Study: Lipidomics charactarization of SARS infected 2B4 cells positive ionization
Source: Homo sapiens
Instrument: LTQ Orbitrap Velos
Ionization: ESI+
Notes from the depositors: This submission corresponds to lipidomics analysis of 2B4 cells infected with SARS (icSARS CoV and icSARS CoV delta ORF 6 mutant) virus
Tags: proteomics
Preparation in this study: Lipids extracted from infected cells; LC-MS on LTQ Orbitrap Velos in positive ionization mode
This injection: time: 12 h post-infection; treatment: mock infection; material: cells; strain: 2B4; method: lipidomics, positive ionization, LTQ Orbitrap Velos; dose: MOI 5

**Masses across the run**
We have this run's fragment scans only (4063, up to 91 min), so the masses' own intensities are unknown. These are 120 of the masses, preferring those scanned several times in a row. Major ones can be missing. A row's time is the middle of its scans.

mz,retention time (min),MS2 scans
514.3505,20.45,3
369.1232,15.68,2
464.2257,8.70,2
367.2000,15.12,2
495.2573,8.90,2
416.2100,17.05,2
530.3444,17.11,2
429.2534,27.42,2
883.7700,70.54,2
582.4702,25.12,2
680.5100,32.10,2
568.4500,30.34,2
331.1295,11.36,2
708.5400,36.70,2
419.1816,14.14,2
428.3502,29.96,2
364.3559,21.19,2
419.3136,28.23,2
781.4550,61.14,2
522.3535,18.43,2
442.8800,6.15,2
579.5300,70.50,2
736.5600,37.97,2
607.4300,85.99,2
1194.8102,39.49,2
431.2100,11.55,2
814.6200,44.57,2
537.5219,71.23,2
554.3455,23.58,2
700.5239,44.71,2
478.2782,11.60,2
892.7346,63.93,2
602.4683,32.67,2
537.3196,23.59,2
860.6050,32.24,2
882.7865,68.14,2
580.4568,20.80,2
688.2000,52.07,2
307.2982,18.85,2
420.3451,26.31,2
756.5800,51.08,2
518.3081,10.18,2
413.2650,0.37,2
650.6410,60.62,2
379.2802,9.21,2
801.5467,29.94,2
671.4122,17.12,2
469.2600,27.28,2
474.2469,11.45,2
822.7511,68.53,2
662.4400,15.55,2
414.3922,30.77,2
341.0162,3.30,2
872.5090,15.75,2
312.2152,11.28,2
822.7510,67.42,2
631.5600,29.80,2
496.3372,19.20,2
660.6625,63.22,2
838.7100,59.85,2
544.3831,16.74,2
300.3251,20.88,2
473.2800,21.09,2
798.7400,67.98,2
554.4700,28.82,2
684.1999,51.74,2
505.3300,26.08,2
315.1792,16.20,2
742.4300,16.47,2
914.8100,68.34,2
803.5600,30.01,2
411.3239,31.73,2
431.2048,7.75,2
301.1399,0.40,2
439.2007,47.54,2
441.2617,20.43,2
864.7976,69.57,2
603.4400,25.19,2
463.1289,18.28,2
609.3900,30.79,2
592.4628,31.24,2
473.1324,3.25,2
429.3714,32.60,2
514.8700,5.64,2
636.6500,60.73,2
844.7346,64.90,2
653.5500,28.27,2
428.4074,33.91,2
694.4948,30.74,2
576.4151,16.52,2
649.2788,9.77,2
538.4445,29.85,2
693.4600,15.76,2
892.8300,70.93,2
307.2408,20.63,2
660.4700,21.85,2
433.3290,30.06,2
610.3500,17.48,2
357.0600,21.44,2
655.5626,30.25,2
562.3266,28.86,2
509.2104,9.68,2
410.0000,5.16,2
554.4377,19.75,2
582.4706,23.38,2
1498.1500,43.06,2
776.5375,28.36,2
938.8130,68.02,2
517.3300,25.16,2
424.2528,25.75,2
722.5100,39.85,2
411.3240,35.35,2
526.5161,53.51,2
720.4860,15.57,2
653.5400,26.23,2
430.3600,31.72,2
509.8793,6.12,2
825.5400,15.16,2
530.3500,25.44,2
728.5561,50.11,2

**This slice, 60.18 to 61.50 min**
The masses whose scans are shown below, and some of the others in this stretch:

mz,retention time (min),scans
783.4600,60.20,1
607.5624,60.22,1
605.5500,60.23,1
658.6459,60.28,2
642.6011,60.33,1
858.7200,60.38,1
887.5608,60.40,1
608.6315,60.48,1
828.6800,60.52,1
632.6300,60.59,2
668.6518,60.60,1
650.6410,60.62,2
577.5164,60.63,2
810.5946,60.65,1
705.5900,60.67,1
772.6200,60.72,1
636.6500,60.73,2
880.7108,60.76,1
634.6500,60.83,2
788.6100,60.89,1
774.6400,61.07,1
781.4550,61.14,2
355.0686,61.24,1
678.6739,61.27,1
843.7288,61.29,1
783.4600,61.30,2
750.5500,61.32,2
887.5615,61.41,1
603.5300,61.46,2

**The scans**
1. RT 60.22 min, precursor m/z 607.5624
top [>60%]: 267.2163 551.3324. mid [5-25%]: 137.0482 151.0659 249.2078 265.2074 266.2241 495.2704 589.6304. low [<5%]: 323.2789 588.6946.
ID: Composition C39H75O4+; not identified further. This scan alone may not settle the call.

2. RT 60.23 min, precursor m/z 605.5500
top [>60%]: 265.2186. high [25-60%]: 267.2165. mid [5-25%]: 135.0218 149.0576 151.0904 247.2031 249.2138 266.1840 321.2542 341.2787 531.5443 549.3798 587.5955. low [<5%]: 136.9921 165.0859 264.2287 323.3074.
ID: Tentative composition C39H73O4+. This scan alone may not settle the call.

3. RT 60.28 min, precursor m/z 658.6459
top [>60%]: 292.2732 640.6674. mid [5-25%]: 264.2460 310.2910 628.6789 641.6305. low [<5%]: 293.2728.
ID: Composition C44H84NO2+; not identified further. This scan alone may not settle the call. Some main peaks are unassigned, so the spectrum may be mixed.

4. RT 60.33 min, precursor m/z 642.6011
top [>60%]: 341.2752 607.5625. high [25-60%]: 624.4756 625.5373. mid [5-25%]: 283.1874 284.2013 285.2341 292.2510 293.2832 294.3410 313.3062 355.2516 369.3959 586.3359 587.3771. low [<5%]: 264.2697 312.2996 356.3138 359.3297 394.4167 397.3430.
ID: C39H80NO5+; most likely C39H76O5 as [M+NH4]+. No structure assigned.

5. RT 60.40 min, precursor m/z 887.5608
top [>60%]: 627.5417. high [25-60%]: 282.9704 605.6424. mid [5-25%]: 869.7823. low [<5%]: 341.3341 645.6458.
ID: Tentative composition C47H84O13P+. This scan alone may not settle the call.

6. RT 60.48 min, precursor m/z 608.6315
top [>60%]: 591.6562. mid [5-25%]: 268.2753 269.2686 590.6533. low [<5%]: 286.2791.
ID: Composition C40H82NO2+; not identified further. This scan alone may not settle the call. Some main peaks are unassigned, so the spectrum may be mixed.

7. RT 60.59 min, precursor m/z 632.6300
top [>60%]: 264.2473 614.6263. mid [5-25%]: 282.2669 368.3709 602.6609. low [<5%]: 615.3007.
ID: Composition C42H82NO2+; not identified further. This scan alone may not settle the call.

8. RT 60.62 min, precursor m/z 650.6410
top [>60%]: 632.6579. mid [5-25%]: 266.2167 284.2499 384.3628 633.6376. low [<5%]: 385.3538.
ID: Composition C42H84NO3+; not identified further. This scan alone may not settle the call.

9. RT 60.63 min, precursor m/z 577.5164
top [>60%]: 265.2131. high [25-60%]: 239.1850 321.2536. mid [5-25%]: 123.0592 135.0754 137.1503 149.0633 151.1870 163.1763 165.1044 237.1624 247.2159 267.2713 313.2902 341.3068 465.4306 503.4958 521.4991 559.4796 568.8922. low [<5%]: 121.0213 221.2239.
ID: Composition C37H69O4+; not identified further. This scan alone may not settle the call. Some main peaks are unassigned, so the spectrum may be mixed.

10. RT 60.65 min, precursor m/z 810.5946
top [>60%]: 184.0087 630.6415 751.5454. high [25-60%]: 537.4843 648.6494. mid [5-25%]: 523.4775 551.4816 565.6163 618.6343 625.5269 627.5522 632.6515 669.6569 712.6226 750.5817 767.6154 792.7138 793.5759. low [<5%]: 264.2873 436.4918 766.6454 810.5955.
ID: Tentative composition C44H86NNaO8P+. Another ion of the same compound would help confirm this.

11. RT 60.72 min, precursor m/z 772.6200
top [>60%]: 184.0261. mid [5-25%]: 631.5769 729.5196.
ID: Tentative composition C44H87NO7P+. This scan alone may not settle the call. Some main peaks are unassigned, so the spectrum may be mixed.

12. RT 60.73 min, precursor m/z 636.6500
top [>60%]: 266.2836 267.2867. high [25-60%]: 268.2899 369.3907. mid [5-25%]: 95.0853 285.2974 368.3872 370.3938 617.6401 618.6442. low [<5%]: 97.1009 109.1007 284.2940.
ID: Likely inorganic or metal-containing ion. This scan alone may not settle the call.

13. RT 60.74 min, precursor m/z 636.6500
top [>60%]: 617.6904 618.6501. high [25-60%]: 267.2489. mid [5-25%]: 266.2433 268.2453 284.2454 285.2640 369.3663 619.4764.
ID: Likely inorganic or metal-containing ion. This scan alone may not settle the call.

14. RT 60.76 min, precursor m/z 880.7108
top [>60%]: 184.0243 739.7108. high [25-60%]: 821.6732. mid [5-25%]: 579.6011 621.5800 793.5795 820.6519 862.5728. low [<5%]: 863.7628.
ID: Tentative composition C52H99NO7P+.
Annotated peaks:
  621.5800 C40H77O4+
  820.6519 C49H91NO6P+ (loss of C3H8O)
  821.6732 C50H94O6P+ (loss of C2H5NO)

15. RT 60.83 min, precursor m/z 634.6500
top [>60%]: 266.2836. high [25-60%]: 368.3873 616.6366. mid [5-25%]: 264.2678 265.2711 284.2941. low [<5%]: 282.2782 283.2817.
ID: Composition C42H84NO2+; not identified further.
Annotated peaks:
  264.2678 C18H34N+
  266.2836 C18H36N+
  282.2782 C18H36NO+
  284.2941 C18H38NO+
  368.3873 C24H50NO+
  616.6366 C42H82NO+ (loss of H2O)

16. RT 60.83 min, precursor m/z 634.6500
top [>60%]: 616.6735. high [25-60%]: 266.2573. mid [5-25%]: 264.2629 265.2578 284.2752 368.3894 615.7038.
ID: Likely inorganic or metal-containing ion.

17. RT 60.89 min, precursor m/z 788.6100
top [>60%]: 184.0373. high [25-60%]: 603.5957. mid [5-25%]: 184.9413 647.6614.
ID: Tentative composition C44H87NO8P+. This scan alone may not settle the call.
Annotated peaks:
  184.0373 C4H11NO5P+

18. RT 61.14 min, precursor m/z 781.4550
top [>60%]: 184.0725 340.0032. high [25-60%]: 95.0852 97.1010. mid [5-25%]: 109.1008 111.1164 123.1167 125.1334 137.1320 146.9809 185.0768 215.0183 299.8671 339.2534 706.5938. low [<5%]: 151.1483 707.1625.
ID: Low-mass fragments fit 137.1320 C10H17+, 123.1167 C9H15+, 111.1164 C8H15+, 109.1008 C8H13+, 97.1010 C7H13+, 95.0852 C7H11+.

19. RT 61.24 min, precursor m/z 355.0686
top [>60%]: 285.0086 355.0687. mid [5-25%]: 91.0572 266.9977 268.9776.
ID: Likely siloxane background ion.

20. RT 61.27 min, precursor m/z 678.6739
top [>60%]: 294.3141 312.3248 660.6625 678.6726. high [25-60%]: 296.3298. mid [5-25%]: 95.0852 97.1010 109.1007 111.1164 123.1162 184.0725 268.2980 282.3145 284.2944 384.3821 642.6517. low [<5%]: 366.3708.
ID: C44H88NO3+; most likely C44H87NO3 as [M+H]+. No structure assigned. Likely class: Sphingolipids.
Annotated peaks:
  95.0852 C7H11+
  97.1010 C7H13+
  109.1007 C8H13+
  111.1164 C8H15+
  123.1162 C9H15+
  268.2980 C18H38N+
  282.3145 C19H40N+
  284.2944 C18H38NO+
  294.3141 C20H40N+
  296.3298 C20H42N+
  312.3248 C20H42NO+
  366.3708 C24H48NO+
  384.3821 C24H50NO2+
  642.6517 C44H84NO+ (loss of 2 H2O)
  660.6625 C44H86NO2+ (loss of H2O)
  678.6726 precursor

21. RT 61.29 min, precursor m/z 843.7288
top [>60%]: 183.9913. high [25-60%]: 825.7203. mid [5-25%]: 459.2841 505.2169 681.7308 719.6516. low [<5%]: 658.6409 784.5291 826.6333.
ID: A weak lead: SM 44:1;O2, C49H99N2O6P, [M+H]+. This scan alone may not settle the call.
Annotated peaks:
  183.9913 C7H5O4P+•
  825.7203 C49H98N2O5P+ (loss of H2O)

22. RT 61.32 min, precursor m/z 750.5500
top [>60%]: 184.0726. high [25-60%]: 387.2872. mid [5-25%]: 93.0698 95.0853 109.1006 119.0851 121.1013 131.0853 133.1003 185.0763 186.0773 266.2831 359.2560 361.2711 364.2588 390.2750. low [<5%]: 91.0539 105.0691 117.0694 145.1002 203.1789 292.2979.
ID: Low-mass fragments fit 133.1003 C10H13+, 131.0853 C10H11+, 121.1013 C9H13+, 119.0851 C9H11+, 109.1006 C8H13+, 95.0853 C7H11+, 93.0698 C7H9+.

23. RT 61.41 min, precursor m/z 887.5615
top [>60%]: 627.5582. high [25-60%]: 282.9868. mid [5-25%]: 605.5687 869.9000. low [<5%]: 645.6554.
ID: A weak lead: PI 38:4, C47H83O13P, [M+H]+. This scan alone may not settle the call.

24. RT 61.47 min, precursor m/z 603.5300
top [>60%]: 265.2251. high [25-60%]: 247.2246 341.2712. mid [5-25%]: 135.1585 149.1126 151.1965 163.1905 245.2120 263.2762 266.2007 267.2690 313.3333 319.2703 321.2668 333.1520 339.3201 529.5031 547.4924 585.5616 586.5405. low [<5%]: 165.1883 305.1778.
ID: Composition C39H71O4+; not identified further. This scan alone may not settle the call.

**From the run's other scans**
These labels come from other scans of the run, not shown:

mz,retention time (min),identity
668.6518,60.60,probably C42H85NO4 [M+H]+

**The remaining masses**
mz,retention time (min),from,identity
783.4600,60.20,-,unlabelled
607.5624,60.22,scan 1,probably C39H75O4+
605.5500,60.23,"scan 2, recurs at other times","tentatively C39H73O4+ (perhaps background, or a peak's tail)"
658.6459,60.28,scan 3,probably C44H84NO2+ (the spectrum may be mixed)
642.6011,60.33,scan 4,probably C39H76O5 [M+NH4]+
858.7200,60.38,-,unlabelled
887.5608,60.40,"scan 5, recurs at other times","tentatively C47H84O13P+ (perhaps background, or a peak's tail)"
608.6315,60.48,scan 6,probably C40H82NO2+ (the spectrum may be mixed)
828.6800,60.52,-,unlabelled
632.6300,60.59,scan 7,probably C42H82NO2+
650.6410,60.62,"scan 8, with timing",probably [M+H-H2O]+ of the molecule that gives 668.6518 (C42H85NO4)
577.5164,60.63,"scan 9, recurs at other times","probably C37H69O4+ (the spectrum may be mixed) (perhaps background, or a peak's tail)"
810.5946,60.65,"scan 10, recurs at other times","tentatively C44H86NNaO8P+ (perhaps background, or a peak's tail)"
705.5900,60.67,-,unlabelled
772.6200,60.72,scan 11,tentatively C44H87NO7P+ (the spectrum may be mixed)
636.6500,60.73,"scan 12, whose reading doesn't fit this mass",unlabelled
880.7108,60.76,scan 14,tentatively C52H99NO7P+
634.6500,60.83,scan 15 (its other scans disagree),C42H84NO2+
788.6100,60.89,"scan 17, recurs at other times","tentatively C44H87NO8P+ (perhaps background, or a peak's tail)"
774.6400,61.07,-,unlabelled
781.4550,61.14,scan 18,unlabelled
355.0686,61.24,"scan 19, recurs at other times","probably a siloxane background ion (perhaps background, or a peak's tail)"
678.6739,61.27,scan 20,probably C44H87NO3 [M+H]+
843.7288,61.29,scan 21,"tentatively SM 44:1;O2, C49H99N2O6P [M+H]+"
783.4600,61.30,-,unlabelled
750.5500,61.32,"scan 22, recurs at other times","unlabelled (perhaps background, or a peak's tail)"
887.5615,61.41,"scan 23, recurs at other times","tentatively PI 38:4, C47H83O13P [M+H]+ (perhaps background, or a peak's tail)"
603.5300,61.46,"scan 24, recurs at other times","probably C39H71O4+ (perhaps background, or a peak's tail)"

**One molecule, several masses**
- At 60.60 min, 2 masses probably come from one molecule, C42H85NO4: 668.6518 [M+H]+ and 650.6410 [M+H-H2O]+.